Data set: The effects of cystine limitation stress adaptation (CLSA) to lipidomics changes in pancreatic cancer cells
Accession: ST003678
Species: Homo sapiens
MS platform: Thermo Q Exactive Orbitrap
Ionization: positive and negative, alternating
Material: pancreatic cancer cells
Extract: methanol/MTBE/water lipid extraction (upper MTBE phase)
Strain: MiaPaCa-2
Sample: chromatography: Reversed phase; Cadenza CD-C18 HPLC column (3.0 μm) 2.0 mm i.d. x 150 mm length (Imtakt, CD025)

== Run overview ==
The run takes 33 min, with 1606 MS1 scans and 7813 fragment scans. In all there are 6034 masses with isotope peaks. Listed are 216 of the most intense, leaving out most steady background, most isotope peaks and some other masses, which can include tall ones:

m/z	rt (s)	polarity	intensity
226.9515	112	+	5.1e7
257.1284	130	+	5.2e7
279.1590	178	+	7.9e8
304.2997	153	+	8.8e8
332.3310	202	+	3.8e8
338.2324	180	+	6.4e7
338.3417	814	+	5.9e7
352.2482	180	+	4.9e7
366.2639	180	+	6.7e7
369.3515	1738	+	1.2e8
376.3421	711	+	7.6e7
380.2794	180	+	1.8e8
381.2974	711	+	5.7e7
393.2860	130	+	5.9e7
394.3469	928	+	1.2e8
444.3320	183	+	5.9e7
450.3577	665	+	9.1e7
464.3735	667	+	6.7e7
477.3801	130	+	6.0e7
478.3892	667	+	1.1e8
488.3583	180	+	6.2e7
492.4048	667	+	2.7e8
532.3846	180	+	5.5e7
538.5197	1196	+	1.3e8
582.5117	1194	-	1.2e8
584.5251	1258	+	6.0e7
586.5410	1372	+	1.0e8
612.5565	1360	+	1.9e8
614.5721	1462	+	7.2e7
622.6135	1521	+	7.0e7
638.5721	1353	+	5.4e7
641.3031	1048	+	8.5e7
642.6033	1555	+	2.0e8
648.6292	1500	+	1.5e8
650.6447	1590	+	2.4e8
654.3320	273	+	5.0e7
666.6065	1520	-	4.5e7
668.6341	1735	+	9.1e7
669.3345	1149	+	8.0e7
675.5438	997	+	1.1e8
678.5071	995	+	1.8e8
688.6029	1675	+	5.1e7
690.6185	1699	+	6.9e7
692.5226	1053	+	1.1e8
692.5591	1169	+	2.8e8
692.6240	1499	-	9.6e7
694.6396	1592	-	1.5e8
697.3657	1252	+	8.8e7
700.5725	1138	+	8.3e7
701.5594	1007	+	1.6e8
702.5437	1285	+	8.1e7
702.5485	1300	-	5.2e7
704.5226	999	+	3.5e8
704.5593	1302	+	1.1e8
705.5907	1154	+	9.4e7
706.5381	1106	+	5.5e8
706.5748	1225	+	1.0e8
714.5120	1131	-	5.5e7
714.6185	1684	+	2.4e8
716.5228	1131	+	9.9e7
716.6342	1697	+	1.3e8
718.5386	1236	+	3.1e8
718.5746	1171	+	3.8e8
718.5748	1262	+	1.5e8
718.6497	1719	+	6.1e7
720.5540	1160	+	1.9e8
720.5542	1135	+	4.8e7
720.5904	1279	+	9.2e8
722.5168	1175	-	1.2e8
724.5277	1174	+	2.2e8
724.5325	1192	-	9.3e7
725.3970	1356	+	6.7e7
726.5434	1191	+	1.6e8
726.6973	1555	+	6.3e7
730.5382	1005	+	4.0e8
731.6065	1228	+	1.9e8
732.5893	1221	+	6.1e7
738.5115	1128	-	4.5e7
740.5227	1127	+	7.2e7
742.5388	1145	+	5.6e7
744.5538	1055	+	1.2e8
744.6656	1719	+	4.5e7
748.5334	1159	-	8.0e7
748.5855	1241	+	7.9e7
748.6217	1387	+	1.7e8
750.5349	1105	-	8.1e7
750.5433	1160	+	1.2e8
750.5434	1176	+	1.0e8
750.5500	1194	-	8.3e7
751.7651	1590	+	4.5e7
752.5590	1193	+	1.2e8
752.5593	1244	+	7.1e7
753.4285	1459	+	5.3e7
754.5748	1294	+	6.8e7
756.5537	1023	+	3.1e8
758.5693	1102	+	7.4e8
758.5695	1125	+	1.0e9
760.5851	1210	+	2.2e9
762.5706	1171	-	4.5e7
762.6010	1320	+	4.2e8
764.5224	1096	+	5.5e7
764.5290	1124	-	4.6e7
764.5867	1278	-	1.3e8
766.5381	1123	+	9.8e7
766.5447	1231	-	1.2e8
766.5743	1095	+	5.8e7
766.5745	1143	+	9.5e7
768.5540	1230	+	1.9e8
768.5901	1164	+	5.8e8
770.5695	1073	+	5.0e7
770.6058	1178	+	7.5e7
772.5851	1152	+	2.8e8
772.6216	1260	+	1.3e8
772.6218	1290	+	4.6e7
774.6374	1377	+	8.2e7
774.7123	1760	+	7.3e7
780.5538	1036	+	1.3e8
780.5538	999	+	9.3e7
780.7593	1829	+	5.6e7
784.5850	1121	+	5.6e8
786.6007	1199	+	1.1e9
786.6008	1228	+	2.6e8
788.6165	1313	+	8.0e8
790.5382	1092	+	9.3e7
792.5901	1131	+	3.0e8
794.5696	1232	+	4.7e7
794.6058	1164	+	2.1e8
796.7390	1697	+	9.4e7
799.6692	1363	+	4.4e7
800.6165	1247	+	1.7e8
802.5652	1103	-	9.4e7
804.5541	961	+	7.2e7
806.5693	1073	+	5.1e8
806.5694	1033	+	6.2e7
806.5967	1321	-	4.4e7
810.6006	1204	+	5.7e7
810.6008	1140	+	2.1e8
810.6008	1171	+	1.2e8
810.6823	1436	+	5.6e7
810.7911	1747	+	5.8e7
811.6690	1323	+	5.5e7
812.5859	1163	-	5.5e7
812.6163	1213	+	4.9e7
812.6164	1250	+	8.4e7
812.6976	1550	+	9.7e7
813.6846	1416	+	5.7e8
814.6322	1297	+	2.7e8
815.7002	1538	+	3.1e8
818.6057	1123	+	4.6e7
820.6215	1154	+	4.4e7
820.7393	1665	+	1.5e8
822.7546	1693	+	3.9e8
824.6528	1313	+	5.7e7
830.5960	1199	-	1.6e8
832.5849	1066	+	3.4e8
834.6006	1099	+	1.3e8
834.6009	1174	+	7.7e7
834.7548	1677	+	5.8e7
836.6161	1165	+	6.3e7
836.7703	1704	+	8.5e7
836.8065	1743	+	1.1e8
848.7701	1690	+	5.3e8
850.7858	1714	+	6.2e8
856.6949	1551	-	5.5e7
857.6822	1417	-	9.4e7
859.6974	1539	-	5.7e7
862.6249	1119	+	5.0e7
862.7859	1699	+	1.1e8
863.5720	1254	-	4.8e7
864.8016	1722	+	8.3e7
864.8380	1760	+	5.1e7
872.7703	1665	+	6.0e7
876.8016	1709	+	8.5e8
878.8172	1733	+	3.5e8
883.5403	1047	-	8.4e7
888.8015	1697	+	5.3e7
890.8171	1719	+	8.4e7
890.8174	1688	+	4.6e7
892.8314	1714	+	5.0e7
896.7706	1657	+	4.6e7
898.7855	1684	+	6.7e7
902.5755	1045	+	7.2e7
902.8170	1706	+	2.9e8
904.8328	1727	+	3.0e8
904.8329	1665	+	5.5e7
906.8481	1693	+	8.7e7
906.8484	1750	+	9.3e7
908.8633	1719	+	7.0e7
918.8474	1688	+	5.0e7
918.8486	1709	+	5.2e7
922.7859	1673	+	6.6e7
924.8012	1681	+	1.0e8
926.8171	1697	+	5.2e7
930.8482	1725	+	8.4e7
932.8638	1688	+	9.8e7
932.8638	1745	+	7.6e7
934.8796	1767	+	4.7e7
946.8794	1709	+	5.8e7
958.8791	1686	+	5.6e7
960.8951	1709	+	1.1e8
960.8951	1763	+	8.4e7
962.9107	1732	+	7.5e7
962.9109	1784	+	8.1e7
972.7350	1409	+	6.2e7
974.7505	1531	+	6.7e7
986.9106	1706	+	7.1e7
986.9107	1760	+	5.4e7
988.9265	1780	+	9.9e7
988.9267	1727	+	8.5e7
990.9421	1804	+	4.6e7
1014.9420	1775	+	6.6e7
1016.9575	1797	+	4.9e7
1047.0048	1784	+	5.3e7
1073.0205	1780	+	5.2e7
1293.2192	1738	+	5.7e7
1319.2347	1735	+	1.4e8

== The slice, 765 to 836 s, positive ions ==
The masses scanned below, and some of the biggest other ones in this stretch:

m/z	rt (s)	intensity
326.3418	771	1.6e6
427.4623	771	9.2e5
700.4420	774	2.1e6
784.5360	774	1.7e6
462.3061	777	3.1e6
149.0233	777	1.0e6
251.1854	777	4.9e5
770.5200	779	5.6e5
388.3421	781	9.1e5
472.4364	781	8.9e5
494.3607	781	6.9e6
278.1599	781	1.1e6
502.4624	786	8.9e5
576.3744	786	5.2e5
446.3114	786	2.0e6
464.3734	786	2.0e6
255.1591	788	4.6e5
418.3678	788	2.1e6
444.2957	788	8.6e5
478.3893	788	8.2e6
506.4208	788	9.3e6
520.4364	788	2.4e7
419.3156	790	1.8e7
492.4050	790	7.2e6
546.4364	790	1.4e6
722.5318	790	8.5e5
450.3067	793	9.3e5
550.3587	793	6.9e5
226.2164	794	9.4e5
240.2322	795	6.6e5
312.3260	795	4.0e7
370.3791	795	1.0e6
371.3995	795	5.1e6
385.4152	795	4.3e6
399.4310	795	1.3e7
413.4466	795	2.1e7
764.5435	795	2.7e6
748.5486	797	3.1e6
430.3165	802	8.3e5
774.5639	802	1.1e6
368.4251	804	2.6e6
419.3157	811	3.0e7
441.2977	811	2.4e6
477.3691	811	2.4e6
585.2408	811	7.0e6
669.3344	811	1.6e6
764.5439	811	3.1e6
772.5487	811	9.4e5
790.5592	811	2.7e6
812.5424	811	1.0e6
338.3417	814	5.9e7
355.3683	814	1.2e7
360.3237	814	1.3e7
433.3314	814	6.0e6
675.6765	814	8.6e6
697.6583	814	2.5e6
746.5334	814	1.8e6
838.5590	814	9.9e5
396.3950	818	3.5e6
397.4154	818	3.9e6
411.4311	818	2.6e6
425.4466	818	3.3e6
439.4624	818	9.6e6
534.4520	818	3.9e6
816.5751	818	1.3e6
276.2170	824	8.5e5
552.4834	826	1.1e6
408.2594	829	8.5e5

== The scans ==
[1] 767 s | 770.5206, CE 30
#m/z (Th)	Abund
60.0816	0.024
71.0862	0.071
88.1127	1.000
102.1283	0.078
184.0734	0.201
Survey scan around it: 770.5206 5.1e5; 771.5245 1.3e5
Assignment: Fragments with one fitting formula: 102.1283 C6H16N+, 88.1127 C5H14N+, 71.0862 C5H11+.

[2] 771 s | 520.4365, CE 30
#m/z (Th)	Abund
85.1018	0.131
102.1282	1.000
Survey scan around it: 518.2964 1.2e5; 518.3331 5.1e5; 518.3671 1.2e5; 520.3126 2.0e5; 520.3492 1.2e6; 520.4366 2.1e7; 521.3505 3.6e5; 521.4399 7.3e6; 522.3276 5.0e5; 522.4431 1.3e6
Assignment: Tentative formulas, best first: C32H58NO4+ 0.88. Under C32H58NO4+: fragments: 102.1282 C6H16N+, 85.1018 C6H13+.

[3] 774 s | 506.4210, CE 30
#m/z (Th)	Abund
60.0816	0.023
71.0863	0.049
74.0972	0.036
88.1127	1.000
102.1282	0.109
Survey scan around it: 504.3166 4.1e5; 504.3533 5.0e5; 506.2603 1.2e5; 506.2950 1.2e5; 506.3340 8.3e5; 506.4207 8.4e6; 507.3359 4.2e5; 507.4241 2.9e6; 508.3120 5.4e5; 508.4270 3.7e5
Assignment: Best ion formula, uncertain: C31H56NO4+. Confidence 0.71.
Annotated peaks:
m/z 71.0863 C5H11+
m/z 88.1127 C5H14N+
m/z 102.1282 C6H16N+

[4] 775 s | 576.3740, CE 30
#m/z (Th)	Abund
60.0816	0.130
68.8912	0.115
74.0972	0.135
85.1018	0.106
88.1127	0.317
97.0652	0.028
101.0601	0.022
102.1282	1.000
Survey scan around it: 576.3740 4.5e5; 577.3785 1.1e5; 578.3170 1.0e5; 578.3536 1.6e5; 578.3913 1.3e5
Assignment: Tentative formulas, best first: C29H54NO10+ 0.84. Fragments with one fitting formula: 102.1282 C6H16N+, 88.1127 C5H14N+, 85.1018 C6H13+, 74.0972 C4H12N+.

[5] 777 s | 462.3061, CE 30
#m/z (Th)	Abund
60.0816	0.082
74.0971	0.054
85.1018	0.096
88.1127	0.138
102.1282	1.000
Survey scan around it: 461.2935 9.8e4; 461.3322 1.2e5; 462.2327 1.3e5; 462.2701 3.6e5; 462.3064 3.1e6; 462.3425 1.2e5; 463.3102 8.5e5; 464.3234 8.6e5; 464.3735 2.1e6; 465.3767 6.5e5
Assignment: Tentative formulas, best first: C23H44NO8+ 0.87. Fragments with one fitting formula: 102.1282 C6H16N+, 88.1127 C5H14N+, 85.1018 C6H13+, 74.0971 C4H12N+.

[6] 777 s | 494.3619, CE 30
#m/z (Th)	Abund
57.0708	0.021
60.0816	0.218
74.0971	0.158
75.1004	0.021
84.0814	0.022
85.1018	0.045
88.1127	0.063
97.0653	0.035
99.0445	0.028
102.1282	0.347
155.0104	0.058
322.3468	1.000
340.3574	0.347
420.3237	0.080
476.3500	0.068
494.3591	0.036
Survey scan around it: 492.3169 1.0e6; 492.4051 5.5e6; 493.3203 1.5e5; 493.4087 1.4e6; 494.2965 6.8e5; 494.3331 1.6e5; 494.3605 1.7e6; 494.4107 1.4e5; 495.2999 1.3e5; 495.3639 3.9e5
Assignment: Probably LPE O-20:1, C25H52NO6P, as [M+H]+. Confidence 0.87.
Annotated peaks:
m/z 60.0816 C3H10N+
m/z 74.0971 C4H12N+
m/z 85.1018 C6H13+
m/z 88.1127 C5H14N+
m/z 102.1282 C6H16N+
m/z 155.0104 C3H8O5P+
m/z 322.3468 C22H44N+ (C3H9O6P lost)
m/z 340.3574 C22H46NO+ (C3H7O5P lost)
m/z 420.3237 C22H47NO4P+ (C3H6O2 lost)
m/z 476.3500 C25H51NO5P+ (H2O lost)
m/z 494.3591 C25H53NO6P+ (precursor)

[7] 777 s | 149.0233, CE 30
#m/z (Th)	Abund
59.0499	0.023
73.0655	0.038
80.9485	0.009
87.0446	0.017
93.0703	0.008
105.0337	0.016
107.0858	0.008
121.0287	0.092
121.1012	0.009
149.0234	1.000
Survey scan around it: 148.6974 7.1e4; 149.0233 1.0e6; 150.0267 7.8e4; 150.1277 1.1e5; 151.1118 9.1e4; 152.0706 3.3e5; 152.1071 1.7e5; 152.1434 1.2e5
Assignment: The ion is C8H5O3+. A better scan would help confirm this. Confidence 0.98.
Annotated peaks:
m/z 105.0337 C7H5O+ (CO2 lost)
m/z 121.0287 C7H5O2+ (CO lost)
m/z 149.0234 C8H5O3+ (precursor)

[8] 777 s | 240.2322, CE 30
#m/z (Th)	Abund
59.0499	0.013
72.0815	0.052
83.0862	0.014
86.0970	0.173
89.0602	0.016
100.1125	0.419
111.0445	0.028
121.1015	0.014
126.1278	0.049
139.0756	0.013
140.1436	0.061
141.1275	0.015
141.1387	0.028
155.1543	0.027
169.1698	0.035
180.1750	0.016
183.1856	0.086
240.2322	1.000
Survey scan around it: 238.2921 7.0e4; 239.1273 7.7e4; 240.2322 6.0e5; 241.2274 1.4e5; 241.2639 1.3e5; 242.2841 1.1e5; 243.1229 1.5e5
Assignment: Likely formula C15H29NO ([M+H]+, ion C15H30NO+). Confidence 0.75.
Annotated peaks:
m/z 72.0815 C4H10N+ (C11H20O lost)
m/z 86.0970 C5H12N+ (C10H18O lost)
m/z 100.1125 C6H14N+ (C9H16O lost)
m/z 126.1278 C8H16N+ (C7H14O lost)
m/z 140.1436 C9H18N+ (C6H12O lost)
m/z 240.2322 C15H30NO+ (precursor)

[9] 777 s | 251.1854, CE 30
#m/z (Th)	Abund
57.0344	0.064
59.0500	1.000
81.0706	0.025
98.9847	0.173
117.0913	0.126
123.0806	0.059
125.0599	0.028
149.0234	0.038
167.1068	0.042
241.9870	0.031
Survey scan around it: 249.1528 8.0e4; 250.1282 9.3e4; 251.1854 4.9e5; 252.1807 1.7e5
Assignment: Tentatively Tetrapropylene glycol, CC(O)COC(C)COC(C)COC(C)CO or a related isomer (C12H26O5, [M+H]+). Confidence 0.51.
Chance of each structure for C12H26O5 [M+H]+:
32% Tetrapropylene glycol, CC(O)COC(C)COC(C)COC(C)CO
7% CC(O)COCC(C)OC(C)COCC(C)O
6% 1-[2-[2-(2-hydroxypropoxy)propoxy]propoxy]propan-2-ol, CC(O)COCC(C)OCC(C)OCC(C)O
4% 3-[3-[3-(3-hydroxypropoxy)propoxy]propoxy]propan-1-ol, OCCCOCCCOCCCOCCCO
51% not listed
Annotated peaks:
m/z 57.0344 C3H5O+
m/z 59.0500 C3H7O+ (C9H20O4 lost)
m/z 117.0913 C6H13O2+ (C6H14O3 lost)
m/z 123.0806 C8H11O+
m/z 167.1068 C10H15O2+

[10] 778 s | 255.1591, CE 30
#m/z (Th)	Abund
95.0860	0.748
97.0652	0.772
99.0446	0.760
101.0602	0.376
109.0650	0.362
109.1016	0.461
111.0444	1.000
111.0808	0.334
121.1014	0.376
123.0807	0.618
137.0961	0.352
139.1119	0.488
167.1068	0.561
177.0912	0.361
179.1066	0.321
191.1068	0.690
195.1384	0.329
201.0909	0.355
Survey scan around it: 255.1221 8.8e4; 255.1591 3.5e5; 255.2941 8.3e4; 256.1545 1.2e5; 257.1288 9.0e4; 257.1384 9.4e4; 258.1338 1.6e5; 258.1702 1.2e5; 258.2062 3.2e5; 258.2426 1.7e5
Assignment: Likely formula C14H22O4 ([M+H]+, ion C14H23O4+). Confidence 0.78.
Annotated peaks:
m/z 95.0860 C7H11+ (C7H12O4 lost)
m/z 97.0652 C6H9O+ (C8H14O3 lost)
m/z 99.0446 C5H7O2+ (C9H16O2 lost)
m/z 101.0602 C5H9O2+ (C9H14O2 lost)
m/z 109.0650 C7H9O+ (C7H14O3 lost)
m/z 109.1016 C8H13+ (C6H10O4 lost)
m/z 111.0444 C6H7O2+ (C8H16O2 lost)
m/z 111.0808 C7H11O+ (C7H12O3 lost)
m/z 121.1014 C9H13+ (C5H10O4 lost)
m/z 123.0807 C8H11O+ (C6H12O3 lost)
m/z 137.0961 C9H13O+ (C5H10O3 lost)
m/z 139.1119 C9H15O+ (C5H8O3 lost)
m/z 167.1068 C10H15O2+ (C4H8O2 lost)
m/z 177.0912 C11H13O2+
m/z 179.1066 C11H15O2+ (C3H8O2 lost)
m/z 191.1068 C12H15O2+
m/z 195.1384 C12H19O2+ (C2H4O2 lost)

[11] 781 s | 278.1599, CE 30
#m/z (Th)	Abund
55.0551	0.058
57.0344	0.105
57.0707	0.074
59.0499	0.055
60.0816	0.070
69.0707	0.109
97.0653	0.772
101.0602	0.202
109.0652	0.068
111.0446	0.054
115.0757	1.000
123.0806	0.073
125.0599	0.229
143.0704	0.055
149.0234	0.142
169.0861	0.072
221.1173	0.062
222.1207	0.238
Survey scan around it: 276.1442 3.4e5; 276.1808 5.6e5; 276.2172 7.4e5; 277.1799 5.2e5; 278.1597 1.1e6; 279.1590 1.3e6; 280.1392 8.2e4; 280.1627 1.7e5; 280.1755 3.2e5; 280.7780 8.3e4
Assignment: Likely formula C12H20O6 ([M+NH4]+, ion C12H24NO6+). Confidence 0.80.
Annotated peaks:
m/z 55.0551 C4H7+
m/z 57.0344 C3H5O+
m/z 57.0707 C4H9+
m/z 59.0499 C3H7O+
m/z 69.0707 C5H9+
m/z 97.0653 C6H9O+ (C6H15NO5 lost)
m/z 101.0602 C5H9O2+ (C7H15NO4 lost)
m/z 109.0652 C7H9O+
m/z 111.0446 C6H7O2+
m/z 115.0757 C6H11O2+ (C6H13NO4 lost)
m/z 123.0806 C8H11O+
m/z 125.0599 C7H9O2+
m/z 143.0704 C7H11O3+ (C5H13NO3 lost)
m/z 149.0234 C8H5O3+
m/z 169.0861 C9H13O3+

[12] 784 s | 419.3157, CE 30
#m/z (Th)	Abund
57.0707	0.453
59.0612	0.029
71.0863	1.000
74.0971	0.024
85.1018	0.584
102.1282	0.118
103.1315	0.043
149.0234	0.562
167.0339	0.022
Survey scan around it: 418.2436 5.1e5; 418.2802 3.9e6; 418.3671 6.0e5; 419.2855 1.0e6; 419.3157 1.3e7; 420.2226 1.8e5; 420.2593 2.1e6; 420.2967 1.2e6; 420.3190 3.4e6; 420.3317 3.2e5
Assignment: Fragments with one fitting formula: 102.1282 C6H16N+, 85.1018 C6H13+, 71.0863 C5H11+.

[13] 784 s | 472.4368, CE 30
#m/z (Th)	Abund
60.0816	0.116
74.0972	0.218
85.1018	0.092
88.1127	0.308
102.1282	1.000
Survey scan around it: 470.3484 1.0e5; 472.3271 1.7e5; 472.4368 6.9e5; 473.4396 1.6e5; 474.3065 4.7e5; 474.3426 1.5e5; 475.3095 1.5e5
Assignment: Precursor ion composition C28H58NO4+; no structure assigned.
Annotated peaks:
m/z 60.0816 C3H10N+
m/z 74.0972 C4H12N+
m/z 85.1018 C6H13+
m/z 88.1127 C5H14N+
m/z 102.1282 C6H16N+

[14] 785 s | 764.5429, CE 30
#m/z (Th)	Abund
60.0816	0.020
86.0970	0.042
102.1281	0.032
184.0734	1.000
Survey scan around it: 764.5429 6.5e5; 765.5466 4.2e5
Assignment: Best ion formula, uncertain: C40H79NO10P+. Confidence 0.59.
Annotated peaks:
m/z 86.0970 C5H12N+
m/z 184.0734 C5H15NO4P+

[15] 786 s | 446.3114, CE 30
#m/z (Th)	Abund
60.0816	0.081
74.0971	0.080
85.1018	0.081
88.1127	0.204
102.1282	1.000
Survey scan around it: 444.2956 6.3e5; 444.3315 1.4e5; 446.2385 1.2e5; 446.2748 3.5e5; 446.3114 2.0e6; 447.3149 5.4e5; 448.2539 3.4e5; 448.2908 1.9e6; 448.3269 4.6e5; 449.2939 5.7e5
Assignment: Tentative formulas, best first: C23H44NO7+ 0.89. Under C23H44NO7+: fragments: 102.1282 C6H16N+, 88.1127 C5H14N+, 85.1018 C6H13+, 74.0971 C4H12N+, 60.0816 C3H10N+.

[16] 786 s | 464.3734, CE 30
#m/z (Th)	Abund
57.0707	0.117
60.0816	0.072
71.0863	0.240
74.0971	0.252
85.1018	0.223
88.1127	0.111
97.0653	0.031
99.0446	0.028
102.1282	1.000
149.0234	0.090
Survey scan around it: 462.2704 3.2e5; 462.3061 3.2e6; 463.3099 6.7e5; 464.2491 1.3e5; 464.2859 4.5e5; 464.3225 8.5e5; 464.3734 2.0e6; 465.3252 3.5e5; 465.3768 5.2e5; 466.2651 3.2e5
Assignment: The ion is C28H50NO4+. Confidence 0.96.
Annotated peaks:
m/z 57.0707 C4H9+
m/z 71.0863 C5H11+
m/z 85.1018 C6H13+
m/z 149.0234 C8H5O3+

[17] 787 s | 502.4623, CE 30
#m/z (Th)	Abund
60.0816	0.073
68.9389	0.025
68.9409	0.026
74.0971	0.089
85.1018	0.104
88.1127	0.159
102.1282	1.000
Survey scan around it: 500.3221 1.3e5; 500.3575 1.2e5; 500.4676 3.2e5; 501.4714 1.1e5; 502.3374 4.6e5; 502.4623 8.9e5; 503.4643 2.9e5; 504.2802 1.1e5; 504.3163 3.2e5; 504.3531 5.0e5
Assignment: C33H60NO2+ fits the precursor's mass; [M+H]+ of C33H59NO2. Structure not assigned.
Annotated peaks:
m/z 60.0816 C3H10N+
m/z 74.0971 C4H12N+
m/z 85.1018 C6H13+
m/z 88.1127 C5H14N+
m/z 102.1282 C6H16N+

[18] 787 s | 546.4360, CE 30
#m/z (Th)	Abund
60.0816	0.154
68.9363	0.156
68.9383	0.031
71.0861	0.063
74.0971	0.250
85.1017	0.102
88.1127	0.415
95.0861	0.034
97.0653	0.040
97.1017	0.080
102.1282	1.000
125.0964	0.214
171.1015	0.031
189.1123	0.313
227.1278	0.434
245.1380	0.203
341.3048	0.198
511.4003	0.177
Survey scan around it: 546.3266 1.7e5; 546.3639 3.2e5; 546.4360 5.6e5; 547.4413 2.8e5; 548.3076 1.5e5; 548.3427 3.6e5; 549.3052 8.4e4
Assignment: Tentative formulas, best first: C30H60NO7+ 0.80. Under C30H60NO7+: peaks explained: 511.4003 C30H55O6+, 341.3048 C21H41O3+, 245.1380 C12H21O5+, 227.1278 C12H19O4+, 189.1123 C9H17O4+, 125.0964 C8H13O+, 97.1017 C7H13+, 85.1017 C6H13+, 71.0861 C5H11+. Losses from the precursor: H2O + NH3 to 511.4003.

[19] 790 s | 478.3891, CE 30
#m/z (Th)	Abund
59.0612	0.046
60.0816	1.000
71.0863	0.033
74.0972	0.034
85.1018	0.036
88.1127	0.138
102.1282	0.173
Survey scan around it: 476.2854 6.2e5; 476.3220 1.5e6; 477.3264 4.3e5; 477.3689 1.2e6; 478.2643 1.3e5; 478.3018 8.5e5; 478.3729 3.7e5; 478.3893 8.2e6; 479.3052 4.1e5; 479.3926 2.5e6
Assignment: Best ion formula, uncertain: C29H52NO4+. Confidence 0.84.

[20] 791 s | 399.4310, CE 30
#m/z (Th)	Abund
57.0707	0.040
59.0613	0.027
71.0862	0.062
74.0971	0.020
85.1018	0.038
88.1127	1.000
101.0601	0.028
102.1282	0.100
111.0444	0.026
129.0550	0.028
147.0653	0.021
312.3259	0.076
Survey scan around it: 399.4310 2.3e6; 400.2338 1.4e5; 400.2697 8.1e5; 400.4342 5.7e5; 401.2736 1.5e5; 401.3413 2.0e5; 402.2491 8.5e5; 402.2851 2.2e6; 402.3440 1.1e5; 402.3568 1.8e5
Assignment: Tentative formulas, best first: C25H55N2O+ 0.83. Top candidate: [M+H]+ of C25H54N2O. Under C25H55N2O+: fragments: 312.3259 C20H42NO+, 102.1282 C6H16N+, 88.1127 C5H14N+, 71.0862 C5H11+, 57.0707 C4H9+.

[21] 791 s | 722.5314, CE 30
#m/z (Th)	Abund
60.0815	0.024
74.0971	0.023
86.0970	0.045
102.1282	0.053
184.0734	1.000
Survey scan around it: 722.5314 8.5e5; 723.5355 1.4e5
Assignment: Tentatively the lipid PC 30:0;O (C38H76NO9P, [M+H]+). Confidence 0.74.
Annotated peaks:
m/z 86.0970 C5H12N+
m/z 102.1282 C6H16N+
m/z 184.0734 C5H15NO4P+

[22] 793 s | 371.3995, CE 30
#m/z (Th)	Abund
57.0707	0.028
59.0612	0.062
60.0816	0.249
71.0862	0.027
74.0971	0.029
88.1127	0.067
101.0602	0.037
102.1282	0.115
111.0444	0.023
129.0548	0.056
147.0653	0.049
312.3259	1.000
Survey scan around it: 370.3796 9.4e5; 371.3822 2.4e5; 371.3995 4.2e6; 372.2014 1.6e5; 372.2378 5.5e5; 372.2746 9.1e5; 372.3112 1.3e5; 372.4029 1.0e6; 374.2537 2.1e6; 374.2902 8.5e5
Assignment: Tentative formulas, best first: C23H51N2O+ 0.77. Top candidate: [M+H]+ of C23H50N2O. Under C23H51N2O+: assigned product ions: 312.3259 C20H42NO+, 102.1282 C6H16N+, 88.1127 C5H14N+, 60.0816 C3H10N+, 59.0612 C2H7N2+. Losses from the precursor: C3H9N to 312.3259.

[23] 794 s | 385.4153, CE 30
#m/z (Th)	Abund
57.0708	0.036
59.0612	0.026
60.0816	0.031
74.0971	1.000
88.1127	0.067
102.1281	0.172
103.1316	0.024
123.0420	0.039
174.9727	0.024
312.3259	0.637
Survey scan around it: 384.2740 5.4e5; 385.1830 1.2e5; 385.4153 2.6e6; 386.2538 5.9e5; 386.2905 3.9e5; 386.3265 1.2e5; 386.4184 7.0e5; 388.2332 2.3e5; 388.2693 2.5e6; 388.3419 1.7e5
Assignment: Tentative formulas, best first: C24H53N2O+ 0.81. Top candidate: [M+H]+ of C24H52N2O. Under C24H53N2O+: assigned ions: 312.3259 C20H42NO+, 102.1281 C6H16N+, 88.1127 C5H14N+, 74.0971 C4H12N+.

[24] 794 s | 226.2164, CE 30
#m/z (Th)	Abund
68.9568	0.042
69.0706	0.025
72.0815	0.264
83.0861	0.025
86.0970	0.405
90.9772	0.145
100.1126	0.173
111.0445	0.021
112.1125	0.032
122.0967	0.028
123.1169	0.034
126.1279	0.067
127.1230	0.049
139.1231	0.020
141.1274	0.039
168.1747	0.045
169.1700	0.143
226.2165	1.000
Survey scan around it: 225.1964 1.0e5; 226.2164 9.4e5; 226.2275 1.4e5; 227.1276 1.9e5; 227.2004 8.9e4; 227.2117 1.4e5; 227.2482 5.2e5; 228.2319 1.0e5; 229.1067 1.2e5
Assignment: Likely formula C14H27NO ([M+H]+, ion C14H28NO+). Confidence 0.73.
Annotated peaks:
m/z 69.0706 C5H9+ (C9H19NO lost)
m/z 72.0815 C4H10N+ (C10H18O lost)
m/z 83.0861 C6H11+ (C8H17NO lost)
m/z 86.0970 C5H12N+ (C9H16O lost)
m/z 100.1126 C6H14N+ (C8H14O lost)
m/z 112.1125 C7H14N+ (C7H14O lost)
m/z 122.0967 C8H12N+
m/z 123.1169 C9H15+ (C5H13NO lost)
m/z 126.1279 C8H16N+ (C6H12O lost)
m/z 141.1274 C9H17O+ (C5H11N lost)
m/z 168.1747 C11H22N+ (C3H6O lost)
m/z 226.2165 C14H28NO+ (precursor)

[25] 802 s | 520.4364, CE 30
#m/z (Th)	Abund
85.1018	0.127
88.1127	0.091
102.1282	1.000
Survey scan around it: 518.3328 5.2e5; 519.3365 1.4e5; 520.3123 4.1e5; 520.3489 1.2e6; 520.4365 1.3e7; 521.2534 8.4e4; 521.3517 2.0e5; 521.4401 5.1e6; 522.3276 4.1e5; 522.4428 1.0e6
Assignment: Precursor ion composition C32H58NO4+; no structure assigned.
Annotated peaks:
m/z 85.1018 C6H13+
m/z 88.1127 C5H14N+
m/z 102.1282 C6H16N+

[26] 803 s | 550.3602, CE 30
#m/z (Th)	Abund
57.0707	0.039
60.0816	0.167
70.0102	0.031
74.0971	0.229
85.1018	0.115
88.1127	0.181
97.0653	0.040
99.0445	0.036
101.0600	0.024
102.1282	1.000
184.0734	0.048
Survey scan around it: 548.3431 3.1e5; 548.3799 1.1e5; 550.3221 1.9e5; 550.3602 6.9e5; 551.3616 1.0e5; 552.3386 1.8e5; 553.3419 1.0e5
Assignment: Tentative formulas, best first: C27H52NO10+ 0.31. Fragments with one fitting formula: 102.1282 C6H16N+, 88.1127 C5H14N+, 85.1018 C6H13+, 74.0971 C4H12N+.

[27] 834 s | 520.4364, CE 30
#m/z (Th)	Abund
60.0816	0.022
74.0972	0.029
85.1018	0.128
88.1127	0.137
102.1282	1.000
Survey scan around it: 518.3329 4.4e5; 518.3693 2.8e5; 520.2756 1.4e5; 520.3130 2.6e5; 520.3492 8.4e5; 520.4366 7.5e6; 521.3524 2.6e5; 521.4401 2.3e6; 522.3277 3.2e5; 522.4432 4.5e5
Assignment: Formula only (level 4): ion C32H58NO4+; adduct uncertain.
Annotated peaks:
m/z 85.1018 C6H13+
m/z 88.1127 C5H14N+
m/z 102.1282 C6H16N+

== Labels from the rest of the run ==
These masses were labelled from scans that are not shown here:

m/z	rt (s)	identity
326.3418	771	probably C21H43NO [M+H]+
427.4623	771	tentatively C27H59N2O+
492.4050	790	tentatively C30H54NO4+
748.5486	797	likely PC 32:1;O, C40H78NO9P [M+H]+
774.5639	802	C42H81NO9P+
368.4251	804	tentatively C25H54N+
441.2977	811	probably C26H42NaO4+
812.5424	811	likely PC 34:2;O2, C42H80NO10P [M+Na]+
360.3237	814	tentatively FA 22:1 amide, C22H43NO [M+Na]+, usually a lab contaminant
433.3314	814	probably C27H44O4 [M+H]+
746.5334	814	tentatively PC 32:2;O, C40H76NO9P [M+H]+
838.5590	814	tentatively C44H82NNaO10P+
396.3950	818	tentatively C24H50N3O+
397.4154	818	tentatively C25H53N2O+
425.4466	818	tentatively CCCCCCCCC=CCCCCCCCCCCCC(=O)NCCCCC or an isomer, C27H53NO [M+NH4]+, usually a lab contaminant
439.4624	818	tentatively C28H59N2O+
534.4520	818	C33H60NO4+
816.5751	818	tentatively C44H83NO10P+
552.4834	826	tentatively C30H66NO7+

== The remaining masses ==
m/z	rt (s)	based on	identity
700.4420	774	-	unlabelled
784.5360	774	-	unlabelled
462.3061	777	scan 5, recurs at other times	unlabelled (perhaps background, or a peak's tail)
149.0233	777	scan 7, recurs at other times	probably C8H5O3+ (perhaps background, or a peak's tail)
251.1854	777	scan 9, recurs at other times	tentatively Tetrapropylene glycol or an isomer, C12H26O5 [M+H]+, usually a lab contaminant (perhaps background, or a peak's tail)
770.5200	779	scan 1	unlabelled
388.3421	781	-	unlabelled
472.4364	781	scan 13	C28H58NO4+
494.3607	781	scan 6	likely LPE O-20:1, C25H52NO6P [M+H]+
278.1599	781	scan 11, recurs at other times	probably C12H20O6 [M+NH4]+ (perhaps background, or a peak's tail)
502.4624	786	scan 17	probably C33H59NO2 [M+H]+
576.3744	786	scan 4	unlabelled
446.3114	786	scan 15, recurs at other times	unlabelled (perhaps background, or a peak's tail)
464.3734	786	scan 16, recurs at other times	C28H50NO4+ (perhaps background, or a peak's tail)
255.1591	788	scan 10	probably C14H22O4 [M+H]+
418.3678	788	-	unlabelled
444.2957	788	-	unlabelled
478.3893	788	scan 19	tentatively C29H52NO4+
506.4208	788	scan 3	tentatively C31H56NO4+
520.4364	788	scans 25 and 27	C32H58NO4+
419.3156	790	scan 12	unlabelled
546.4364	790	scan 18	unlabelled
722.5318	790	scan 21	tentatively PC 30:0;O, C38H76NO9P [M+H]+
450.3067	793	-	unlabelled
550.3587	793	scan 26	unlabelled
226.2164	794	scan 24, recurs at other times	probably C14H27NO [M+H]+ (perhaps background, or a peak's tail)
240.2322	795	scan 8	probably C15H29NO [M+H]+
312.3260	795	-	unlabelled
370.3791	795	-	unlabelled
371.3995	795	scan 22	unlabelled
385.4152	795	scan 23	unlabelled
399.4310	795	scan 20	unlabelled
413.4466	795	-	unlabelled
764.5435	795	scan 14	tentatively C40H79NO10P+
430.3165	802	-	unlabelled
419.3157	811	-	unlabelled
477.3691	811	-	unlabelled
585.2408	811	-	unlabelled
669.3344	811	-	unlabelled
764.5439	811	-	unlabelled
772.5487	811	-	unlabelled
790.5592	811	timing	probably [M+H]+ of the molecule that gives 812.5424 (likely PC 34:2;O2)
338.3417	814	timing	probably [M+H]+ of the molecule that gives 360.3237 (tentatively FA 22:1 amide), usually a lab contaminant
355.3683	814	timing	probably [M+NH4]+ of the molecule that gives 360.3237 (tentatively FA 22:1 amide), usually a lab contaminant
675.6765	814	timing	probably [2M+H]+ of the molecule that gives 360.3237 (tentatively FA 22:1 amide), usually a lab contaminant
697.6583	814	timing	probably [2M+Na]+ of the molecule that gives 360.3237 (tentatively FA 22:1 amide), usually a lab contaminant
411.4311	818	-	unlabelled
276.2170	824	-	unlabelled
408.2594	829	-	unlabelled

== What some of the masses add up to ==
- At 811 s, 2 masses probably come from one molecule, likely PC 34:2;O2 (C42H80NO10P): 812.5424 [M+Na]+ and 790.5592 [M+H]+.
- At 814 s, 5 masses probably come from one molecule, tentatively FA 22:1 amide (C22H43NO), usually a lab contaminant: 360.3237 [M+Na]+, 338.3417 [M+H]+, 355.3683 [M+NH4]+, 675.6765 [2M+H]+ and 697.6583 [2M+Na]+.